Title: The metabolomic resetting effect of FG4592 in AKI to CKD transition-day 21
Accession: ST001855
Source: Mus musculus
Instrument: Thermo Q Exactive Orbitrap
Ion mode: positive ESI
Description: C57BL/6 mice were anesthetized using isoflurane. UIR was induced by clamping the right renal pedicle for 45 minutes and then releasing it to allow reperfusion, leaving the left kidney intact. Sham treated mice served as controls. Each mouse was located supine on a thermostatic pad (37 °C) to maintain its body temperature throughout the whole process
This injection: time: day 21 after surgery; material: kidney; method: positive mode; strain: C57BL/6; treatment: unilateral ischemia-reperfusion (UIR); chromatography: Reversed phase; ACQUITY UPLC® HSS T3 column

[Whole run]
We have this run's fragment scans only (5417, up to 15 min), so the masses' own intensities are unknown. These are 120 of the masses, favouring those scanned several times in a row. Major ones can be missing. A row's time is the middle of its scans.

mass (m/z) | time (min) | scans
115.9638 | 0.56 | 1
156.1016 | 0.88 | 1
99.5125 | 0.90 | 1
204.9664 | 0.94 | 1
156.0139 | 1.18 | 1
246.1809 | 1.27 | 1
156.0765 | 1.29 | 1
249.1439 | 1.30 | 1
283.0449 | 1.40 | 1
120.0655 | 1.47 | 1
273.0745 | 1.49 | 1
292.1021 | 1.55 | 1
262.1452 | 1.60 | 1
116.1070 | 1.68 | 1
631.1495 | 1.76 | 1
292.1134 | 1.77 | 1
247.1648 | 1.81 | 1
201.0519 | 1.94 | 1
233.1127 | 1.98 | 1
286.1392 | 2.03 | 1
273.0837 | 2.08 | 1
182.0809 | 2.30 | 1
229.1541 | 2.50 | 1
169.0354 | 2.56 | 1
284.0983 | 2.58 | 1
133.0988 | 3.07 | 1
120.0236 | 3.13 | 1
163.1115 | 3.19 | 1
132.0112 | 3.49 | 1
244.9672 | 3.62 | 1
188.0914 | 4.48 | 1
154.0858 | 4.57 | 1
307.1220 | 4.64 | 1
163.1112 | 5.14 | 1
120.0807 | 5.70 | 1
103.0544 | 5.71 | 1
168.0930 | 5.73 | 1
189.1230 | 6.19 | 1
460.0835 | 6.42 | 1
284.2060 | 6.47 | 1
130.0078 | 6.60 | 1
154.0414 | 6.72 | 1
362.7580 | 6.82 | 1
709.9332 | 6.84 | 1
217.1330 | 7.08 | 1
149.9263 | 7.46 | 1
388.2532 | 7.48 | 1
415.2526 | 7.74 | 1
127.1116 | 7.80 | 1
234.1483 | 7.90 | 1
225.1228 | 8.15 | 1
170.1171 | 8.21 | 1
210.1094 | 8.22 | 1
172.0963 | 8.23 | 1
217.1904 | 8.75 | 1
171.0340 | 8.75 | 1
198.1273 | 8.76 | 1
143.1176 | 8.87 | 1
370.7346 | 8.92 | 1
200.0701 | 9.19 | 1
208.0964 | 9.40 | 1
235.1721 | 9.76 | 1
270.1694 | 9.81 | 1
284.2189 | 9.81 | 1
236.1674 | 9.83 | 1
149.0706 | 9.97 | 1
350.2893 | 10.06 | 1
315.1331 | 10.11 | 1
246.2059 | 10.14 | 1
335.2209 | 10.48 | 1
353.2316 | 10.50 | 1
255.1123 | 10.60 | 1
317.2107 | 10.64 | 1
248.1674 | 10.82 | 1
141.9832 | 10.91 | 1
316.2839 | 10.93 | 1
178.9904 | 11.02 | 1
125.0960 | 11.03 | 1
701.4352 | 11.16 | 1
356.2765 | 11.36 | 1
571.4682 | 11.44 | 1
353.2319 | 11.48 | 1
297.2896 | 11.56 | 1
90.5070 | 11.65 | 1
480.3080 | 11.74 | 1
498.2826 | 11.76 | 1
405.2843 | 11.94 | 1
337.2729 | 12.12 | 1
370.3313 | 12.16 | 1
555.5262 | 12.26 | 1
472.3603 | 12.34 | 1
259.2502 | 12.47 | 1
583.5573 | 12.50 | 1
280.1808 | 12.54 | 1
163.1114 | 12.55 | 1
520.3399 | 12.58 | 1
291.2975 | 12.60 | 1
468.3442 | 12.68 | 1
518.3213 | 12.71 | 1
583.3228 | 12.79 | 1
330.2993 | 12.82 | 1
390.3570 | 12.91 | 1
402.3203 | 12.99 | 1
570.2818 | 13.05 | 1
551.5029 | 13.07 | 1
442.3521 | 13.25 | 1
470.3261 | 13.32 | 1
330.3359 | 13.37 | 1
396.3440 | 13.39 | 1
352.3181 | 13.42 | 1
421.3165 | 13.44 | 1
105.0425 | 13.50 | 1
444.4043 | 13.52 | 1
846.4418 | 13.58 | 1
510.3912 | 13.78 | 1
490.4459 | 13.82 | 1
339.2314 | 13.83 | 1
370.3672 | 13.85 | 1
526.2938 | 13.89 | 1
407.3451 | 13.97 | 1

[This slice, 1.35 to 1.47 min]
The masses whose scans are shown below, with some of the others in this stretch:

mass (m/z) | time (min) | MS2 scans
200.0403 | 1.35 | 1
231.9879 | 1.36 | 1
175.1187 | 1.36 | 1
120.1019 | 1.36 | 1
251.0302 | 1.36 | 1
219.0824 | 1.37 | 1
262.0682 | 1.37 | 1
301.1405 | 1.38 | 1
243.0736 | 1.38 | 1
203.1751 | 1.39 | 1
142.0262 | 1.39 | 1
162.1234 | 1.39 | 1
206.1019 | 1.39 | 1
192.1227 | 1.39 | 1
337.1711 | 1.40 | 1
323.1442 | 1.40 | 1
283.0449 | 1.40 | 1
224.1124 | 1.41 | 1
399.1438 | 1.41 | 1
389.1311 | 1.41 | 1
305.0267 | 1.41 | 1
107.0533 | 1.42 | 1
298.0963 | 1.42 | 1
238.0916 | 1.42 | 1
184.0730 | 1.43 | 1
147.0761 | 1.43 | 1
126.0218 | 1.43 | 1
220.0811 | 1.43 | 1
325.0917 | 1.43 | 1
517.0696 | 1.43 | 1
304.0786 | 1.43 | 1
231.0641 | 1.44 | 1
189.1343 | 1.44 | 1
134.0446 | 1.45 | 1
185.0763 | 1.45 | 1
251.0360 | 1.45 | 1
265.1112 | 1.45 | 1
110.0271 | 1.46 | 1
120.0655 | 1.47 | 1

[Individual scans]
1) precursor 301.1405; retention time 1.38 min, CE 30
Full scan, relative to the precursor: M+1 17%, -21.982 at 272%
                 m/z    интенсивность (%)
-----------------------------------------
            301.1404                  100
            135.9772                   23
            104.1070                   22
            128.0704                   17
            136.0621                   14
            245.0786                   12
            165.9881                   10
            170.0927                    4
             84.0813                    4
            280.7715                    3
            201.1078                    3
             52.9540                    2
Neutral losses: C4H8 to 245.0786. Small ions: 170.0927 C7H12N3O2+, 136.0621 C5H6N5+, 104.1070 C5H14NO+, 84.0813 C5H10N+. Often a marker: 136.0621 (protonated adenine), 104.1070 (choline), 84.0813 (lysine or pipecolate immonium); isomers are possible. No formula scored well. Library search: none.

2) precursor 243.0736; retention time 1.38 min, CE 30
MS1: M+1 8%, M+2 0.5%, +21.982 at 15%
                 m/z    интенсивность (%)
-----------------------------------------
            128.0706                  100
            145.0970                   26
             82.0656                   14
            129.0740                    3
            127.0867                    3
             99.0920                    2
Ion C6H16N2O6P+, likely [M+H]+ of C6H15N2O6P; structure open. Class: Carboxylic acids and derivatives.
Structure candidates for C6H15N2O6P [M+H]+, most likely first: 5-phosphonooxy-lysine, NCC(CCC(N)C(=O)O)OP(=O)(O)O (33%) | not listed (67%)
Peaks: 82.0656 C5H8N+ | 128.0706 C6H10NO2+ | 145.0970 C6H13N2O2+ (H3PO4 lost)

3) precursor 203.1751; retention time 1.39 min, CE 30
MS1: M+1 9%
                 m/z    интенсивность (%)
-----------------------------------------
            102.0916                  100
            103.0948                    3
The ion is C10H23N2O2+.
Peaks: 102.0916 C5H12NO+

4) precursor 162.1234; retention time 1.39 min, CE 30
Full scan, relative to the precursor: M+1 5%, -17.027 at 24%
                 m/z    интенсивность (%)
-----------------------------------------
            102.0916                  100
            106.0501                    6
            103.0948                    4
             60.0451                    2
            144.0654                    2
The ion is C6H16N3O2+.
Peaks: 102.0916 C5H12NO+ (CH4N2O lost)

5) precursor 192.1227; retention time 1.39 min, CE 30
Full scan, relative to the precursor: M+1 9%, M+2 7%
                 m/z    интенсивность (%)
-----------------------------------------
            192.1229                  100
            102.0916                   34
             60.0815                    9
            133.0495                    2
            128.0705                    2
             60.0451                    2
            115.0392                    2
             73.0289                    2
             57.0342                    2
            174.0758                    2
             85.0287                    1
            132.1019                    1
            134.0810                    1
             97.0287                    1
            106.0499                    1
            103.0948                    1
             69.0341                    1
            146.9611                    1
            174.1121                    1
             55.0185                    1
The ion is C8H18NO4+.
Peaks: 57.0342 C3H5O+ | 60.0451 C2H6NO+ | 60.0815 C3H10N+ | 73.0289 C3H5O2+ | 102.0916 C5H12NO+ (C3H6O3 lost) | 115.0392 C5H7O3+ | 128.0705 C6H10NO2+ | 133.0495 C5H9O4+ (C3H9N lost) | 192.1229 precursor

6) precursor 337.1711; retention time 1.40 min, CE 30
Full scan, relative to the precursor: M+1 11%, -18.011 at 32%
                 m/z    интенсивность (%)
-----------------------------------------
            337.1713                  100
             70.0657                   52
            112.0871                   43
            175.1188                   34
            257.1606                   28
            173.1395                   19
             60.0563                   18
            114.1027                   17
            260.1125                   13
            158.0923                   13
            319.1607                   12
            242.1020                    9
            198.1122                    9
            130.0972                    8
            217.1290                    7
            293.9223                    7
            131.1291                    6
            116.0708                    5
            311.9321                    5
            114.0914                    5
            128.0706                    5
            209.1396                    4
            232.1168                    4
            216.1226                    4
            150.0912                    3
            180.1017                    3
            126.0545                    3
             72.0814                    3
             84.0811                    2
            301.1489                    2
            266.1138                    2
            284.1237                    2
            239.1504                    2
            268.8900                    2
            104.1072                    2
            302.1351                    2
Ion C12H25N4O7+, likely [M+H]+ of C12H24N4O7; structure open.
Structure candidates for C12H24N4O7 [M+H]+, most likely first: N2-Fructopyranosylarginine, N=C(N)NCCCC(NCC1(O)OCC(O)C(O)C1O)C(=O)O (22%) | NC(N)=NCCCC(NCC(=O)C(O)C(O)C(O)CO)C(=O)O (9%) | NC(N)=NCCCC(NC1C(O)OC(CO)C(O)C1O)C(=O)O (5%) | not listed (64%)
Peaks: 70.0657 C4H8N+ | 72.0814 C4H10N+ | 84.0811 C5H10N+ | 112.0871 C5H10N3+ | 114.1027 C5H12N3+ | 116.0708 C5H10NO2+ | 126.0545 C6H8NO2+ | 128.0706 C6H10NO2+ | 130.0972 C5H12N3O+ | 131.1291 C5H15N4+ | 150.0912 C9H12NO+ | 158.0923 C6H12N3O2+ | 173.1395 C7H17N4O+ | 175.1188 C6H15N4O2+ | 180.1017 C10H14NO2+ | 198.1122 C10H16NO3+ | 216.1226 C10H18NO4+ | 217.1290 C8H17N4O3+ | 242.1020 C11H16NO5+ | 257.1606 C11H21N4O3+ (CH4O4 lost) | 260.1125 C11H18NO6+ (CH7N3O lost) | 266.1138 C12H16N3O4+ | 319.1607 C12H23N4O6+ (H2O lost) | 337.1713 precursor

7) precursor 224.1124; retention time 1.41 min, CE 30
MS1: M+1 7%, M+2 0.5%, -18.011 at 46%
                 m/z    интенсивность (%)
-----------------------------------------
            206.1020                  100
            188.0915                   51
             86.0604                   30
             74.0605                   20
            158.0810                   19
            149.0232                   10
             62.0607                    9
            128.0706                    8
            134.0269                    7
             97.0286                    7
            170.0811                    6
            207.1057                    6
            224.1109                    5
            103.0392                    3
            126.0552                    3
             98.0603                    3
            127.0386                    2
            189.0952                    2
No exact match. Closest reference: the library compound, CC(NC(C=O)C(O)C(O)C(O)CO)C(O)O ([M+H]+ 254.1234), shifted by -30.0106 (-CH2O). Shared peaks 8, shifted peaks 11. Likely C8H17NO6, observed as [M+H]+. The scaffold is a hypothesis.
Peaks: 62.0607 C2H8NO+ | 74.0605 C3H8NO+ | 86.0604 C4H8NO+ | 97.0286 C5H5O2+ | 98.0603 C5H8NO+ | 103.0392 C4H7O3+ | 126.0552 C6H8NO2+ | 127.0386 C6H7O3+ | 128.0706 C6H10NO2+ | 158.0810 C7H12NO3+ | 170.0811 C8H12NO3+ (3 H2O lost) | 188.0915 C8H14NO4+ (2 H2O lost) | 206.1020 C8H16NO5+ (H2O lost) | 224.1109 precursor

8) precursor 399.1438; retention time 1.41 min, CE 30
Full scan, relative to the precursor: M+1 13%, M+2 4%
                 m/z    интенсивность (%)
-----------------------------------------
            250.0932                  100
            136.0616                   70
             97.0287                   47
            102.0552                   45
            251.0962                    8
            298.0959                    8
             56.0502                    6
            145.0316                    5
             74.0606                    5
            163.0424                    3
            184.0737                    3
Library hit: S-adenosyl-L-methionine; C15H22N6O5S; [M+H]+; [S+](C)(CCC(N)C(=O)[O-])CC1OC(n2cnc3c(N)ncnc32)C(O)C1O. Belongs to Nucleosides, nucleotides, and analogues > 5-deoxyribonucleosides.
Peaks: 56.0502 C3H6N+ | 74.0606 C3H8NO+ | 97.0287 C5H5O2+ | 102.0552 C4H8NO2+ | 145.0316 C6H9O2S+ | 163.0424 C6H11O3S+ | 250.0932 C10H12N5O3+

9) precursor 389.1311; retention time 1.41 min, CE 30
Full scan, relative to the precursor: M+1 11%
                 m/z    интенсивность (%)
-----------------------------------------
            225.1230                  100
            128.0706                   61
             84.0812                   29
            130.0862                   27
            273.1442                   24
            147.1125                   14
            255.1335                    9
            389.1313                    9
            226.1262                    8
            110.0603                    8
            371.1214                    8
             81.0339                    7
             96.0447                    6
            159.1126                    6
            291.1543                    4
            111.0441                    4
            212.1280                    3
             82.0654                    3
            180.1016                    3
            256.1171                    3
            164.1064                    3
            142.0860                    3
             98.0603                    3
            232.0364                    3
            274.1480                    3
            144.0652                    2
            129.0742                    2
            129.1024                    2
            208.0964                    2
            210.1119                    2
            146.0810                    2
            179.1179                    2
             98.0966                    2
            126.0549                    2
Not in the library, but it fragments like fructosyl-lysine (NC(CCCCNCC(=O)C(O)C(O)C(O)CO)C(=O)O) offset by +79.9663 = +HO3P. (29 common, 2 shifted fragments) Likely C12H25N2O10P, observed as [M+H]+. The scaffold is a hypothesis.
Peaks: 81.0339 C5H5O+ | 82.0654 C5H8N+ | 84.0812 C5H10N+ | 96.0447 C5H6NO+ | 98.0603 C5H8NO+ | 98.0966 C6H12N+ | 110.0603 C6H8NO+ | 111.0441 C6H7O2+ | 126.0549 C6H8NO2+ | 128.0706 C6H10NO2+ | 130.0862 C6H12NO2+ | 142.0860 C7H12NO2+ | 144.0652 C6H10NO3+ | 146.0810 C6H12NO3+ | 147.1125 C6H15N2O2+ | 164.1064 C10H14NO+ | 179.1179 C10H15N2O+ | 180.1016 C10H14NO2+ | 208.0964 C11H14NO3+ | 210.1119 C11H16NO3+ | 212.1280 C11H18NO3+ | 225.1230 C11H17N2O3+ | 371.1214 C12H24N2O9P+ (H2O lost) | 389.1313 precursor

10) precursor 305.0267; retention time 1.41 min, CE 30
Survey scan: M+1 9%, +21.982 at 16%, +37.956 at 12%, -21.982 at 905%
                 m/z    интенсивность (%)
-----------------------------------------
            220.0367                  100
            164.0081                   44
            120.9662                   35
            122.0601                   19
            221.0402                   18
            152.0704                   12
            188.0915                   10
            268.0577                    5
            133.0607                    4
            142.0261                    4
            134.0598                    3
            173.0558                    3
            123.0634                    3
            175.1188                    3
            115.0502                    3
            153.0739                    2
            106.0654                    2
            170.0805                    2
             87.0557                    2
Neutral losses: C2H8NO4P to 164.0081. No formula scored well. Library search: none.

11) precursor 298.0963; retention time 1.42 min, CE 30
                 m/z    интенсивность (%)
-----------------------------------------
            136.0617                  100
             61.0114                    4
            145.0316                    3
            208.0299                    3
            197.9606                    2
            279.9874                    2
Neutral formula C11H15N5O3S ([M+H]+); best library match 5'-methylthioadenosine, SMILES c12ncn(C3OC(CSC)C(O)C3O)c1ncnc2N. Compound class: Nucleosides, nucleotides, and analogues / 5-deoxyribonucleosides.
Peaks: 61.0114 C2H5S+ | 136.0617 C5H6N5+ protonated adenine | 145.0316 C6H9O2S+

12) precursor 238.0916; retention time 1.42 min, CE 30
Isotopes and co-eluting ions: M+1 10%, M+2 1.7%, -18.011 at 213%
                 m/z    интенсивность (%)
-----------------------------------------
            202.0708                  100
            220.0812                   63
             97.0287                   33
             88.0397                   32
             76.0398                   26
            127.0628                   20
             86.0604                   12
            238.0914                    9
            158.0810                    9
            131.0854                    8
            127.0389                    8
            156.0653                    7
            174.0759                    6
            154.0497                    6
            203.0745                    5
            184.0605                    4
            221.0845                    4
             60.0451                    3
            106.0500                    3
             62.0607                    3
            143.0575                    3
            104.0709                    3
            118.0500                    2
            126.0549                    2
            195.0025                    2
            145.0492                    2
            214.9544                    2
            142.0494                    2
Ion C8H16NO7+, likely [M+H]+ of C8H15NO7; structure open. Class: Carboxylic acids and derivatives.
Peaks: 76.0398 C2H6NO2+ | 86.0604 C4H8NO+ | 88.0397 C3H6NO2+ | 97.0287 C5H5O2+ | 127.0389 C6H7O3+ | 154.0497 C7H8NO3+ | 156.0653 C7H10NO3+ | 158.0810 C7H12NO3+ (CH4O4 lost) | 174.0759 C7H12NO4+ (CH2O2 + H2O lost) | 202.0708 C8H12NO5+ (2 H2O lost) | 220.0812 C8H14NO6+ (H2O lost) | 238.0914 precursor

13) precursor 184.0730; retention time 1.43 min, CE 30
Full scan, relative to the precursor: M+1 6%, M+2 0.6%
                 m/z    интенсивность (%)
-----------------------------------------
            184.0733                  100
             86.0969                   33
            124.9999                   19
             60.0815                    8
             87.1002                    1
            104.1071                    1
[M]+, C5H15NO4P, C[N+](C)(C)CCOP(=O)(O)O, Phosphocholine [level 2] Regioisomers cannot be ruled out by MS2. Belongs to Organic nitrogen compounds > Organonitrogen compounds.
Peaks: 60.0815 C3H10N+ protonated trimethylamine | 86.0969 C5H12N+ (H3PO4 lost) | 104.1071 C5H14NO+ choline | 124.9999 C2H6O4P+ (C3H9N lost) | 184.0733 precursor

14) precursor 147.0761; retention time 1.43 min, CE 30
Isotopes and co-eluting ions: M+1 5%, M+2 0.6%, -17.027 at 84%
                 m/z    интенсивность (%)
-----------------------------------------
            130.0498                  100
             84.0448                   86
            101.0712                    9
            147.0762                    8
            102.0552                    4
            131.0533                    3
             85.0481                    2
Putatively Glutamine (C5H10N2O3, [M+H]+): NC(=O)CCC(N)C(=O)O. (Organic acids and derivatives > Carboxylic acids and derivatives).
Peaks: 84.0448 C4H6NO+ (CH5NO2 lost) | 101.0712 C4H9N2O+ (CH2O2 lost) | 102.0552 C4H8NO2+ (CH3NO lost) | 130.0498 C5H8NO3+ (NH3 lost) | 147.0762 precursor

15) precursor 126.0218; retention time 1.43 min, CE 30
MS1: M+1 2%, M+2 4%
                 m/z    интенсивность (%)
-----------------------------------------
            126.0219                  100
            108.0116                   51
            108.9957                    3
Best structure, with high confidence: Taurine, NCCS(=O)(=O)O (C2H7NO3S, [M+H]+). Class: Organic sulfonic acids and derivatives.
Structure candidates for C2H7NO3S [M+H]+, most likely first: Taurine, NCCS(=O)(=O)O (94%) | not listed (6%)
Peaks: 108.0116 C2H6NO2S+ (H2O lost) | 108.9957 C2H5O3S+ (NH3 lost) | 126.0219 precursor

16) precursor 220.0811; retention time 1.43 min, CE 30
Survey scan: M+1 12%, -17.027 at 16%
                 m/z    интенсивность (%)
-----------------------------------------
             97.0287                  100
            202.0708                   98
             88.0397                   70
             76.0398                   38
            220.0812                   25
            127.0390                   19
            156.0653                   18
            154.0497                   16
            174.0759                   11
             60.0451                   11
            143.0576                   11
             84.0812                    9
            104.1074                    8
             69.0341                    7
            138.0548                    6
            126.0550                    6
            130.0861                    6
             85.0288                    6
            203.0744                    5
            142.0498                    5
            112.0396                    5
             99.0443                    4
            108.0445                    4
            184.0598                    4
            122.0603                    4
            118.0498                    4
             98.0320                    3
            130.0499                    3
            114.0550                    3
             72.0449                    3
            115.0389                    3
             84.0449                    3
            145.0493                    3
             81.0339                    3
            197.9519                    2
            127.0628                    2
Comes out with scan 12, and together they fit one molecule, C8H15NO7, as [M+H]+ there and [M+H-H2O]+ here. That would make the ion C8H14NO6+.
Peaks: 60.0451 C2H6NO+ | 69.0341 C4H5O+ | 76.0398 C2H6NO2+ | 84.0812 C5H10N+ | 85.0288 C4H5O2+ | 88.0397 C3H6NO2+ | 97.0287 C5H5O2+ | 99.0443 C5H7O2+ | 104.1074 C5H14NO+ | 108.0445 C6H6NO+ | 112.0396 C5H6NO2+ | 126.0550 C6H8NO2+ (C2H6O4 lost) | 127.0390 C6H7O3+ (C2H7NO3 lost) | 130.0861 C6H12NO2+ (C2H2O4 lost) | 138.0548 C7H8NO2+ | 142.0498 C6H8NO3+ (C2H6O3 lost) | 154.0497 C7H8NO3+ | 156.0653 C7H10NO3+ (CH2O2 + H2O lost) | 174.0759 C7H12NO4+ (CH2O2 lost) | 202.0708 C8H12NO5+ (H2O lost) | 220.0812 precursor

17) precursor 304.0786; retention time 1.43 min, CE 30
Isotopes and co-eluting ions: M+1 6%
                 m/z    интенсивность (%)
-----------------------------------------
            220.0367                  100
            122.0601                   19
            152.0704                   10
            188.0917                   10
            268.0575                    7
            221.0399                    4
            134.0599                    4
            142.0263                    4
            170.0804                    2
Ion C10H19KNO7+, likely [M+K]+ of C10H19NO7; structure open. This ion alone may not settle the call.
Peaks: 122.0601 C7H8NO+ | 152.0704 C8H10NO2+ | 188.0917 C8H14NO4+ | 220.0367 C9H11KNO3+

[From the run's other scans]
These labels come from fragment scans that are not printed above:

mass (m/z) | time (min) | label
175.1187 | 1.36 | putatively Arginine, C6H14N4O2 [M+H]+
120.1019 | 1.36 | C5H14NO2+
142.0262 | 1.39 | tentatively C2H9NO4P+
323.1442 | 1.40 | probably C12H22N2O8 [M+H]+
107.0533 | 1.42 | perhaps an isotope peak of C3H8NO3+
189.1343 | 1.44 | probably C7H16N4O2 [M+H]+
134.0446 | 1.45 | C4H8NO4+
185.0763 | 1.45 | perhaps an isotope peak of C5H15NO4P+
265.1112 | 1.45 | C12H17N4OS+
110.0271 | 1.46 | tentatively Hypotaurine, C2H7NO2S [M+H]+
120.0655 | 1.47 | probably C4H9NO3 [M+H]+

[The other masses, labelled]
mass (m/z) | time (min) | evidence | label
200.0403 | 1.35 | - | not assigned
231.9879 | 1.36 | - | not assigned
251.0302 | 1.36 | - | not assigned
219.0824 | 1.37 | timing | probably [M+2Na-H]+ of the molecule that gives 175.1187 (putatively Arginine)
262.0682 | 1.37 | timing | probably [M+K]+ of the molecule that gives 224.1124 (C8H17NO6)
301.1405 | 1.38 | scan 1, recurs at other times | not assigned (perhaps background, or a peak's tail)
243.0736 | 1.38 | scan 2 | probably C6H15N2O6P [M+H]+
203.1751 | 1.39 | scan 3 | C10H23N2O2+
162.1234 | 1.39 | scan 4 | C6H16N3O2+
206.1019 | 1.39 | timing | probably [M+H-H2O]+ of the molecule that gives 224.1124 (C8H17NO6)
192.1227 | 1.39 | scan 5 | C8H18NO4+
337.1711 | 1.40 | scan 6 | probably C12H24N4O7 [M+H]+
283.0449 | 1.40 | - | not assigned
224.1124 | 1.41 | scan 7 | probably C8H17NO6 [M+H]+
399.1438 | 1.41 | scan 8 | putatively S-adenosyl-L-methionine, C15H22N6O5S [M+H]+
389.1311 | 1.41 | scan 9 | probably C12H25N2O10P [M+H]+
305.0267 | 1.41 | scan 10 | not assigned
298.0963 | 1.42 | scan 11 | putatively 5'-methylthioadenosine, C11H15N5O3S [M+H]+
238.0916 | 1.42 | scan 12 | probably C8H15NO7 [M+H]+
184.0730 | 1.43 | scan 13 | putatively Phosphocholine, C5H15NO4P [M]+
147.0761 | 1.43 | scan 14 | putatively Glutamine, C5H10N2O3 [M+H]+
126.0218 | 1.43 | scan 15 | Taurine, C2H7NO3S [M+H]+
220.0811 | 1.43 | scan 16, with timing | probably [M+H-H2O]+ of the molecule that gives 238.0916 (C8H15NO7)
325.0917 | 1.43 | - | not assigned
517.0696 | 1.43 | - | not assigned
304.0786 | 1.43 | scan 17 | probably C10H19NO7 [M+K]+
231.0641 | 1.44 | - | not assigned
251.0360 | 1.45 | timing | probably [2M+H]+ of the molecule that gives 126.0218 (Taurine)

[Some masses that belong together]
- At 1.36 min, 2 masses probably come from one molecule, putatively Arginine (C6H14N4O2): 175.1187 [M+H]+ and 219.0824 [M+2Na-H]+.
- At 1.41 min, 3 masses probably come from one molecule, C8H17NO6: 224.1124 [M+H]+, 262.0682 [M+K]+ and 206.1019 [M+H-H2O]+.
- At 1.42 min, 2 masses probably come from one molecule, C8H15NO7: 238.0916 [M+H]+ and 220.0811 [M+H-H2O]+.
- At 1.43 min, 2 masses probably come from one molecule, Taurine (C2H7NO3S): 126.0218 [M+H]+ and 251.0360 [2M+H]+.